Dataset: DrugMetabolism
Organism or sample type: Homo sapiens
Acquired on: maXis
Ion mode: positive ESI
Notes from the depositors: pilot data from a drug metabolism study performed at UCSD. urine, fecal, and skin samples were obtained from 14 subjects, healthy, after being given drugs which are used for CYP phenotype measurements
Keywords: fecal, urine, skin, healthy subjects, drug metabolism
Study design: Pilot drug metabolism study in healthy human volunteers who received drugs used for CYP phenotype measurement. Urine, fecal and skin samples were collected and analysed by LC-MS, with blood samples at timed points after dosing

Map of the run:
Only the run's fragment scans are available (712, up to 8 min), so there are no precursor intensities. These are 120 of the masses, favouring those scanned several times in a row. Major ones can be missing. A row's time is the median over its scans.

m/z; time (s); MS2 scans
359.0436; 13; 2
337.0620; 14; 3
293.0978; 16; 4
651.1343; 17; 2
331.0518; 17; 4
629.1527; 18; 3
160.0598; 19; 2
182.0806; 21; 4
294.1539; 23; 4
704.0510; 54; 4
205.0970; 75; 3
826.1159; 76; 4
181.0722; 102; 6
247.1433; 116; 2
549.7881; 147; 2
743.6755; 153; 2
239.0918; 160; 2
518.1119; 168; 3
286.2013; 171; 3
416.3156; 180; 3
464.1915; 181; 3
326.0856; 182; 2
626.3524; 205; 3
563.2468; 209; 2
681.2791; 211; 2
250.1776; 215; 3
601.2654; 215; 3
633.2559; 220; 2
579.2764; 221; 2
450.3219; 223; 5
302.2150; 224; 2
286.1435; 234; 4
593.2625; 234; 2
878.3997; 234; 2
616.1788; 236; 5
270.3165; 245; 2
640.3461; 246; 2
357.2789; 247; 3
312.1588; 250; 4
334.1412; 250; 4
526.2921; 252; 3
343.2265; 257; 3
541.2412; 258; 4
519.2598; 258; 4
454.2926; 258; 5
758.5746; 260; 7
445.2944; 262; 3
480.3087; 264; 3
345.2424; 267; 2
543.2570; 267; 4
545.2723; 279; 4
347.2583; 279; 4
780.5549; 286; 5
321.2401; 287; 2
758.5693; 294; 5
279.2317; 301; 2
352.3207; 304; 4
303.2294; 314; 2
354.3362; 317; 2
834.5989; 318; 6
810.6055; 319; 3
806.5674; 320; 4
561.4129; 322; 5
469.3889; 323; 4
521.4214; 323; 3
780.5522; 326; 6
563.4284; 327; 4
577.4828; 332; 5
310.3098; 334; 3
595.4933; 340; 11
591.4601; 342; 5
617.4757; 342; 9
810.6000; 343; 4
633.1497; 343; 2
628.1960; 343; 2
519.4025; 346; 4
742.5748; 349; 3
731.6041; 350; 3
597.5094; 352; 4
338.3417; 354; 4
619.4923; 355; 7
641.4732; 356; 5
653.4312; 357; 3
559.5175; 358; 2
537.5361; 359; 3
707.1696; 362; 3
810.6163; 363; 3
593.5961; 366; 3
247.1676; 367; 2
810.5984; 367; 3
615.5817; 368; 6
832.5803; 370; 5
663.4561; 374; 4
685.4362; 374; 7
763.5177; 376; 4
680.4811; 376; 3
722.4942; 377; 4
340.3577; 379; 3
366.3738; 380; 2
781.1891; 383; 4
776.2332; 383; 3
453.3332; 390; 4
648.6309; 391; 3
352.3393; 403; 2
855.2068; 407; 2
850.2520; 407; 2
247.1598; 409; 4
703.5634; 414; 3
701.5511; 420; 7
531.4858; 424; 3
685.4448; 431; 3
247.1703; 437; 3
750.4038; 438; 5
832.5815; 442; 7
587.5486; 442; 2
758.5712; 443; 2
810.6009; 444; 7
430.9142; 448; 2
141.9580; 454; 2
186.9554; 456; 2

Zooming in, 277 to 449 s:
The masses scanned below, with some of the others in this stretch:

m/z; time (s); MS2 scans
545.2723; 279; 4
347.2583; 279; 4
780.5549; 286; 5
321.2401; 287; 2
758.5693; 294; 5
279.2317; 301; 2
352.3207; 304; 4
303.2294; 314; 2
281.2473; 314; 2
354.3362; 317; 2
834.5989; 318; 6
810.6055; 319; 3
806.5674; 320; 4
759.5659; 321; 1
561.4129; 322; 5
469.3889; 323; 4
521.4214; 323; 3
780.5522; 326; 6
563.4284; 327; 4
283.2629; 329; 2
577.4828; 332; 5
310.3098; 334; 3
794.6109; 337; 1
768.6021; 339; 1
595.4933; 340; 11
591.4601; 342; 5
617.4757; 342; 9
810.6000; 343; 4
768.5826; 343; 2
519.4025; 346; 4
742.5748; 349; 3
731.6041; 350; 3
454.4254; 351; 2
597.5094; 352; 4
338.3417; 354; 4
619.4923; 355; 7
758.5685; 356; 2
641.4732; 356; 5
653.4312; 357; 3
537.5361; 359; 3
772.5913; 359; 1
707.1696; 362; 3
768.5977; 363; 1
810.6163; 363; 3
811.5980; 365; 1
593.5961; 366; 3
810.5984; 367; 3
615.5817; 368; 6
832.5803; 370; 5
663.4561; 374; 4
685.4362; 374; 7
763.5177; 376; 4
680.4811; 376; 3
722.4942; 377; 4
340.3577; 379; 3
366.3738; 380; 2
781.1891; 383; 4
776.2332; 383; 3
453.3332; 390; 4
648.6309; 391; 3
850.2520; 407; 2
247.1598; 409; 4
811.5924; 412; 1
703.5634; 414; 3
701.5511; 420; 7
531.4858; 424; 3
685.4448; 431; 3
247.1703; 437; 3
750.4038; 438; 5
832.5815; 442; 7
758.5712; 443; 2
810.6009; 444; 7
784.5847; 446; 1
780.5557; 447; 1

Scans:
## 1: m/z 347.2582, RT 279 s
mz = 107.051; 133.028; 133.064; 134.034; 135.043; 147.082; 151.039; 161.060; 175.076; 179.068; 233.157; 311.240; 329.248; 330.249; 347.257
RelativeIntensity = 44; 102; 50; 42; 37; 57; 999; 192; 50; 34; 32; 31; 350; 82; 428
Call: Level 3: C22H34O3 | [M+H]+ | Ginkgolic acid or isomer | CCCCCCC=CCCCCCCCc1cccc(O)c1C(=O)O Branching and double-bond position are not determined by this spectrum. (Benzenoids / Benzene and substituted derivatives).
Peaks:
133.028 C8H5O2+
133.064 C9H9O+
135.043 C8H7O2+
151.039 C8H7O3+
161.060 C10H9O2+
175.076 C11H11O2+
179.068 C10H11O3+
329.248 C22H33O2+
347.257 C22H35O3+ (precursor)

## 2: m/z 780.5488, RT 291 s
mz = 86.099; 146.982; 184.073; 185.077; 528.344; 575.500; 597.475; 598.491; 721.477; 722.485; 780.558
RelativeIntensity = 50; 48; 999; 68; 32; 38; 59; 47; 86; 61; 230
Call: The ion is C42H80NNaO8P+. Estimated probability 0.98. Likely class: Glycerophospholipids. Another ion of the same compound would help confirm this.
Peaks:
721.477 C39H71NaO8P+
780.558 C42H80NNaO8P+ (precursor)

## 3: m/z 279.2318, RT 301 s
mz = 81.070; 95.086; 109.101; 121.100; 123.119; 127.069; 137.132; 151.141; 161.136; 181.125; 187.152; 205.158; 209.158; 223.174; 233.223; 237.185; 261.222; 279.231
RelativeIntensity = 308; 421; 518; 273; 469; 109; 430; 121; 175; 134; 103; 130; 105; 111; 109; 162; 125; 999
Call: The ion is C18H31O2+. Estimated probability 1.00.
Peaks:
81.070 C6H9+
95.086 C7H11+
109.101 C8H13+
121.100 C9H13+
137.132 C10H17+
205.158 C14H21O+
237.185 C15H25O2+
261.222 C18H29O+
279.231 C18H31O2+ (precursor)

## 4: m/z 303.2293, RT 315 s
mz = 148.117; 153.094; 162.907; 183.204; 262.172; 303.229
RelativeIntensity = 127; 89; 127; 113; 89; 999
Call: The ion is C18H32NaO2+. Another ion of the same compound would help confirm this.

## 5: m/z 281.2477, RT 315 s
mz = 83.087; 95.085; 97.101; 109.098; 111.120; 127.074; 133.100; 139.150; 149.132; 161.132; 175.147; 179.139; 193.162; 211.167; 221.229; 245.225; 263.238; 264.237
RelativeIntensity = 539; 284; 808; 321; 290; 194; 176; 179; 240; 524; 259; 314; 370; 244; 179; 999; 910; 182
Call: Tentatively the lipid FA 18:2 (C18H32O2, [M+H]+).

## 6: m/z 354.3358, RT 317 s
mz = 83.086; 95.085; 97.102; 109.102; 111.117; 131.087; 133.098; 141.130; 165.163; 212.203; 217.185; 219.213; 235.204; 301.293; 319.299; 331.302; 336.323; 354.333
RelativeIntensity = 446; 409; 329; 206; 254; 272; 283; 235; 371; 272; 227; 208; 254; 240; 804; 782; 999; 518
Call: The ion is C22H44NO2+. Estimated probability 0.97.
Peaks:
83.086 C6H11+
95.085 C7H11+
97.102 C7H13+
109.102 C8H13+
111.117 C8H15+
165.163 C12H21+
319.299 C22H39O+
336.323 C22H42NO+
354.333 C22H44NO2+ (precursor)

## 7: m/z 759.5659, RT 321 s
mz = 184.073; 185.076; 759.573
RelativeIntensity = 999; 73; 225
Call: Best ion formula, uncertain: C41H80N2O8P+.
Peaks:
184.073 C5H15NO4P+

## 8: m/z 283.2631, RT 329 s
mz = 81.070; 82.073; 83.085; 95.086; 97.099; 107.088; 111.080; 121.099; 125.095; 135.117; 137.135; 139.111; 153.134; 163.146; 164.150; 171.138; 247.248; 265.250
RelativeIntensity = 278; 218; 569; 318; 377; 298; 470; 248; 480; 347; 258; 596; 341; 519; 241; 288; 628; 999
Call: The ion is C18H35O2+. Estimated probability 1.00. Likely class: Fatty Acyls.
Peaks:
81.070 C6H9+
83.085 C6H11+
95.086 C7H11+
111.080 C7H11O+
125.095 C8H13O+
135.117 C10H15+
139.111 C9H15O+
171.138 C10H19O2+
265.250 C18H33O+

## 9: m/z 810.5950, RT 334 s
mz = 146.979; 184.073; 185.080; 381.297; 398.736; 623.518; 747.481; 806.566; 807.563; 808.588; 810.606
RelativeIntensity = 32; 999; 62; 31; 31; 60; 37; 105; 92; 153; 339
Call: Ion C46H85NO8P+, likely [M+H]+ of C46H84NO8P; structure open. Estimated probability 0.93. Likely class: Glycerophospholipids.
Peaks:
184.073 C5H15NO4P+
185.080 C9H13O4+
810.606 C46H85NO8P+ (precursor)

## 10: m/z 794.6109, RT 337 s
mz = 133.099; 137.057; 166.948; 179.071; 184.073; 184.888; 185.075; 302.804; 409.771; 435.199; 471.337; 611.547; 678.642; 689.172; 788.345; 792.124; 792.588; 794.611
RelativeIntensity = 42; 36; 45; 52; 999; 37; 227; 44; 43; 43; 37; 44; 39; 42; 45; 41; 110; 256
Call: Likely the lipid PC O-38:5 (C46H84NO7P, [M+H]+). This scan alone may not settle the call. Estimated probability 0.78.
Peaks:
179.071 C10H11O3+
184.073 C5H15NO4P+
794.611 C46H85NO7P+ (precursor)

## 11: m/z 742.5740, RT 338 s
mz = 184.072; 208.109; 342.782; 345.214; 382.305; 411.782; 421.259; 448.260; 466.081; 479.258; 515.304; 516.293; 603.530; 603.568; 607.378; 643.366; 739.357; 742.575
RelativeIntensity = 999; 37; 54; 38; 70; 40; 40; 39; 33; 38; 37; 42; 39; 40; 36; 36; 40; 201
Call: [M+H]+ of PC O-34:3, C42H80NO7P (rule-based lipid annotation). Sum composition; the individual chains are not resolved.
Peaks:
184.072 C5H15NO4P+
382.305 C19H45NO4P+
603.568 C40H75O3+
742.575 C42H81NO7P+ (precursor)

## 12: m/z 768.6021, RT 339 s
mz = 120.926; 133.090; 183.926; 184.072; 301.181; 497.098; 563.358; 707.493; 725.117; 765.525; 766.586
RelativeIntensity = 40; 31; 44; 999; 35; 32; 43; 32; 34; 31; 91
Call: Best ion formula, uncertain: C43H83N3O6P+. Another ion of the same compound would help confirm this. Estimated probability 0.59.

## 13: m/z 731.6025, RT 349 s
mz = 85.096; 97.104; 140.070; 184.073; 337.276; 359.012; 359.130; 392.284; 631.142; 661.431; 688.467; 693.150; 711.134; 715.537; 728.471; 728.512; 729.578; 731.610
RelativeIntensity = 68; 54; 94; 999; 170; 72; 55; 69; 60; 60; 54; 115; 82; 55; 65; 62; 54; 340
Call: Fragments are those of a sphingomyelin. Mass fits SM 36:1;O2, C41H83N2O6P, as [M+H]+. Sum composition; the individual chains are not resolved.
Peaks:
140.070 C7H10NO2+
184.073 C5H15NO4P+
731.610 C41H84N2O6P+ (precursor)

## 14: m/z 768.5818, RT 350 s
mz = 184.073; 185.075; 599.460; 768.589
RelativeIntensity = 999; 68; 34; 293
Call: Best ion formula, uncertain: C44H83NO7P+. This scan alone may not settle the call. Estimated probability 0.52.
Peaks:
184.073 C5H15NO4P+

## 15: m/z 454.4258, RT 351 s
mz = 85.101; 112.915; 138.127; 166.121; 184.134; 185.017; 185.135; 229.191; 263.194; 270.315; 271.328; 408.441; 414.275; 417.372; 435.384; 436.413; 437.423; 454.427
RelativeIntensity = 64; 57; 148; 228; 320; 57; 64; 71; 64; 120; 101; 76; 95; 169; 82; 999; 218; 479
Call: The ion is C28H56NO3+. Estimated probability 0.91.
Peaks:
85.101 C6H13+
138.127 C9H16N+
166.121 C10H16NO+
184.134 C10H18NO2+
270.315 C18H40N+
436.413 C28H54NO2+
454.427 C28H56NO3+ (precursor)

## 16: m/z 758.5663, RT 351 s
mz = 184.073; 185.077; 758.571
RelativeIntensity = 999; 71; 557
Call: [M+H]+ of PC 34:2, C42H80NO8P (rule-based lipid annotation).
Peaks:
184.073 C5H15NO4P+
758.571 C42H81NO8P+ (precursor)

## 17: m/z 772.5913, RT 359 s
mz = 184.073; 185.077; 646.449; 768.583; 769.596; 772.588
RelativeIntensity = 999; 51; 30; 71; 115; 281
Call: Ion C43H83NO8P+, likely [M+H]+ of C43H82NO8P; structure open. This scan alone may not settle the call. Estimated probability 0.78.
Peaks:
184.073 C5H15NO4P+
772.588 C43H83NO8P+ (precursor)

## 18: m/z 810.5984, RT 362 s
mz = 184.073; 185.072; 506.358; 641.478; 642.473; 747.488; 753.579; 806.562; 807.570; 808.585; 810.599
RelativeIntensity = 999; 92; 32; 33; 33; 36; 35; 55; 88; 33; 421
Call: PC 38:4, C46H84NO8P, [M+H]+; phosphatidylcholine by its class-specific fragments. Sum composition; the individual chains are not resolved.
Peaks:
184.073 C5H15NO4P+
810.599 C46H85NO8P+ (precursor)

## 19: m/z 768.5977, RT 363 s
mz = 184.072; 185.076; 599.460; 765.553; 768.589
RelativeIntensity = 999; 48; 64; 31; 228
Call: Ion C44H83NO7P+, likely [M+H]+ of C44H82NO7P; structure open. Estimated probability 0.80. Likely class: Glycerophospholipids.
Peaks:
184.072 C5H15NO4P+
768.589 C44H83NO7P+ (precursor)

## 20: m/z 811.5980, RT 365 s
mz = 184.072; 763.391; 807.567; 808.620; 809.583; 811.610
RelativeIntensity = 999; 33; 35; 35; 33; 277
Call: Tentatively the lipid PC 38:4 (C46H84NO8P, [M+H]+). What was isolated is the M+1 isotope of that ion. Estimated probability 0.66.

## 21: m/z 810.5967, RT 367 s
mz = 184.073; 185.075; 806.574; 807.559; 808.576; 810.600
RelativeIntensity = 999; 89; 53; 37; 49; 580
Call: Fragments are those of a phosphatidylcholine. Mass fits PC 38:4, C46H84NO8P, as [M+H]+.
Peaks:
184.073 C5H15NO4P+
810.600 C46H85NO8P+ (precursor)

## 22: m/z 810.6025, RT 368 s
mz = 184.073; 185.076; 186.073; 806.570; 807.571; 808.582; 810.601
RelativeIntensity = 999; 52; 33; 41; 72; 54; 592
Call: [M+H]+ of PC 38:4, C46H84NO8P (rule-based lipid annotation).
Peaks:
184.073 C5H15NO4P+
810.601 C46H85NO8P+ (precursor)

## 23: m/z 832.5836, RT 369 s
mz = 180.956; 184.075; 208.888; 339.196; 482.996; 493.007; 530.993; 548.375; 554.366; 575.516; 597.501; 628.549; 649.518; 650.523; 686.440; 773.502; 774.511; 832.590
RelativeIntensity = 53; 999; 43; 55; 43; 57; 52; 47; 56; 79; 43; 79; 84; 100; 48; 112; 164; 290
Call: Comes out with scan 18, and the two masses fit one molecule, C46H84NO8P, as [M+H]+ there and [M+Na]+ here. The ion is then C46H84NNaO8P+.
Peaks:
339.196 C22H27O3+
548.375 C28H55NO7P+
773.502 C43H75NaO8P+

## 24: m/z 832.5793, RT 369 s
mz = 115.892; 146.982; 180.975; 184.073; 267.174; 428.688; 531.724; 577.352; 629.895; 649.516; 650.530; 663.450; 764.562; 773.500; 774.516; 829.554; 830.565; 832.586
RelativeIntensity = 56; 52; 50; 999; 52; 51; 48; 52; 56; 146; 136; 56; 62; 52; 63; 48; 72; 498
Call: Appears at about the same time as scan 18, and the two masses fit one molecule, C46H84NO8P, as [M+H]+ there and [M+Na]+ here. That would make the ion C46H84NNaO8P+.
Peaks:
146.982 C2H5NaO4P+
773.500 C43H75NaO8P+
832.586 C46H84NNaO8P+ (precursor)

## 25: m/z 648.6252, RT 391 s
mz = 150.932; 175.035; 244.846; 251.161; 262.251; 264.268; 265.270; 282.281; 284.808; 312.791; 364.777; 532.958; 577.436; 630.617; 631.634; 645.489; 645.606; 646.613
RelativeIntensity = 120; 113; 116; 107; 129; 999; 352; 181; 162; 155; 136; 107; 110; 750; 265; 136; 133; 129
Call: Fragments are those of a ceramide. Mass fits Cer 18:1;O2/24:1, C42H81NO3, as [M+H]+.
Peaks:
251.161 C15H23O3+
262.251 C18H32N+
264.268 C18H34N+
282.281 C18H36NO+
630.617 C42H80NO2+

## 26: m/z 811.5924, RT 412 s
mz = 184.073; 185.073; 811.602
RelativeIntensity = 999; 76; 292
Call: Best ion formula, uncertain: C45H84N2O8P+.

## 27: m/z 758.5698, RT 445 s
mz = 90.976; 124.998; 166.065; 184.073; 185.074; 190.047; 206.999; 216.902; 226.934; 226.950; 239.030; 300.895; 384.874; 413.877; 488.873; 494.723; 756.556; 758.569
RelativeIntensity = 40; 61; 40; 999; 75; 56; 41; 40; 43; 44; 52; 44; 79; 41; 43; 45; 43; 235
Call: phosphatidylcholine; PC 34:2; C42H80NO8P; [M+H]+.
Peaks:
124.998 C2H6O4P+
166.065 C12H8N+
184.073 C5H15NO4P+
190.047 C3H13NO6P+
239.030 C7H12O7P+
758.569 C42H81NO8P+ (precursor)

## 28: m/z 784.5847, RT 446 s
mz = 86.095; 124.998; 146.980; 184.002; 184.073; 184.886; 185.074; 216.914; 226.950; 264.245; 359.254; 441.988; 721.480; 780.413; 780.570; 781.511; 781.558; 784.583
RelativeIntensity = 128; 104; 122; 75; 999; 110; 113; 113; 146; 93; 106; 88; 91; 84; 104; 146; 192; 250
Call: Ion C44H83NO8P+, likely [M+H]+ of C44H82NO8P; structure open. Estimated probability 0.75. Likely class: Glycerophospholipids.
Peaks:
86.095 C5H12N+
124.998 C2H6O4P+
184.073 C5H15NO4P+
359.254 C23H35O3+
784.583 C44H83NO8P+ (precursor)

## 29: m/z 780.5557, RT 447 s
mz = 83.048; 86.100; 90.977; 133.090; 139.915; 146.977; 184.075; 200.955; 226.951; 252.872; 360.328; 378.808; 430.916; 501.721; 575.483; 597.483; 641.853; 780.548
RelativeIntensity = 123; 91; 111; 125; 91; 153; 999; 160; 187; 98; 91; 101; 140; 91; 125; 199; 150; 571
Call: Elutes with scan 27, and the two masses fit one molecule, C42H80NO8P, as [M+H]+ there and [M+Na]+ here. That would make the ion C42H80NNaO8P+.
Peaks:
184.075 C12H10NO+
200.955 C4H3NaO6P+
360.328 C24H42NO+
780.548 C42H80NNaO8P+ (precursor)

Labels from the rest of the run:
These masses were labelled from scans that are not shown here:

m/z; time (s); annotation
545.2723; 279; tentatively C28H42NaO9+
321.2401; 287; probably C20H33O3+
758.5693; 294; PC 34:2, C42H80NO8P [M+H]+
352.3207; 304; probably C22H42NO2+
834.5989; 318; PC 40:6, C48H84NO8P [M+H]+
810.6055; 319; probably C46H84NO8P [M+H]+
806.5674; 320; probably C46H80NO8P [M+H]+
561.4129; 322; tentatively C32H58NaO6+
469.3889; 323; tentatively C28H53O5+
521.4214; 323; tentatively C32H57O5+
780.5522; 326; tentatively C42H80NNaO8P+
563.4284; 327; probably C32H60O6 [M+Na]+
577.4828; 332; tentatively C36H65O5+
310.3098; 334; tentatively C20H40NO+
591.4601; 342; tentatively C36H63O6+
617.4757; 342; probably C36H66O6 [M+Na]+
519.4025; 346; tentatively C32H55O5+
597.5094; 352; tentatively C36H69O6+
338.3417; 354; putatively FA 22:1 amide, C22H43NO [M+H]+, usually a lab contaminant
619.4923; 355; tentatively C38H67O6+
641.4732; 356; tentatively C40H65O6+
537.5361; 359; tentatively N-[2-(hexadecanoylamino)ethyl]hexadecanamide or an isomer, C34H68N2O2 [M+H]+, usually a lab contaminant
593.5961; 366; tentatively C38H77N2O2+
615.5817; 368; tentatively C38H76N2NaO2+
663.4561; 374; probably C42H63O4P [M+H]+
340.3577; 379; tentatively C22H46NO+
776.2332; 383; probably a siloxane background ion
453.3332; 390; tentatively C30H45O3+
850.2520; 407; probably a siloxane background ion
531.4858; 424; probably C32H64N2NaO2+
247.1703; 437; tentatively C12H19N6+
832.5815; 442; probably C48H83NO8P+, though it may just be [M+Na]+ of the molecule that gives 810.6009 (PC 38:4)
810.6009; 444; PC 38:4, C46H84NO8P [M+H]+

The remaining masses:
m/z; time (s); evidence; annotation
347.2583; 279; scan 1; tentatively Ginkgolic acid or an isomer, C22H34O3 [M+H]+
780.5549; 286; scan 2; probably C42H80NNaO8P+
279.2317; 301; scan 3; C18H31O2+
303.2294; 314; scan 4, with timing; probably [M+Na]+ of the molecule that gives 281.2473 (tentatively FA 18:2)
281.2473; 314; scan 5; tentatively FA 18:2, C18H32O2 [M+H]+
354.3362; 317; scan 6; C22H44NO2+
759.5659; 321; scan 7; tentatively C41H80N2O8P+
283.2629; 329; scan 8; C18H35O2+
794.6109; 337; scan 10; likely PC O-38:5, C46H84NO7P [M+H]+
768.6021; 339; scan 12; tentatively C43H83N3O6P+
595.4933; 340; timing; probably [M+H]+ of the molecule that gives 617.4757 (C36H66O6)
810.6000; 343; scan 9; probably C46H84NO8P [M+H]+
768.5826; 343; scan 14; tentatively C44H83NO7P+
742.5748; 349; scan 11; PC O-34:3, C42H80NO7P [M+H]+
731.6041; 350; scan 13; SM 36:1;O2, C41H83N2O6P [M+H]+
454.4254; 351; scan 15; C28H56NO3+
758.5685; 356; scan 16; PC 34:2, C42H80NO8P [M+H]+
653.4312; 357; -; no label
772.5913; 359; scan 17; probably C43H82NO8P [M+H]+
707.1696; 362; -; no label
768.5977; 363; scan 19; probably C44H82NO7P [M+H]+
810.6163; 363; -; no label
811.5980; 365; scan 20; perhaps an isotope peak of C46H85NO8P+
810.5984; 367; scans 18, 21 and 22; PC 38:4, C46H84NO8P [M+H]+
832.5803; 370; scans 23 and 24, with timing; probably [M+Na]+ of the molecule that gives 810.5984 (PC 38:4)
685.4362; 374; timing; probably [M+Na]+ of the molecule that gives 663.4561 (C42H63O4P)
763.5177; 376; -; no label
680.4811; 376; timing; probably [M+NH4]+ of the molecule that gives 663.4561 (C42H63O4P)
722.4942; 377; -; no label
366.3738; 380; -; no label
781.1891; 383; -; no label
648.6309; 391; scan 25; Cer 18:1;O2/24:1, C42H81NO3 [M+H]+
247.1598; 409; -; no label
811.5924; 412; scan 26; tentatively C45H84N2O8P+
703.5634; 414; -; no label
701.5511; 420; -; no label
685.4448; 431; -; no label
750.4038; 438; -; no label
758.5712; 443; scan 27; PC 34:2, C42H80NO8P [M+H]+
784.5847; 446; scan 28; probably C44H82NO8P [M+H]+
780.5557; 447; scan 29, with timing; probably [M+Na]+ of the molecule that gives 758.5712 (PC 34:2)

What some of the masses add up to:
- At 314 s, 2 masses probably come from one molecule, tentatively FA 18:2 (C18H32O2): 281.2473 [M+H]+ and 303.2294 [M+Na]+.
- At 342 s, 2 masses probably come from one molecule, C36H66O6: 617.4757 [M+Na]+ and 595.4933 [M+H]+.
- At 367 s, 2 masses probably come from one molecule, PC 38:4 (C46H84NO8P): 810.5984 [M+H]+ and 832.5803 [M+Na]+.
- At 374 s, 3 masses probably come from one molecule, C42H63O4P: 663.4561 [M+H]+, 685.4362 [M+Na]+ and 680.4811 [M+NH4]+.
- At 443 s, 2 masses probably come from one molecule, PC 34:2 (C42H80NO8P): 758.5712 [M+H]+ and 780.5557 [M+Na]+.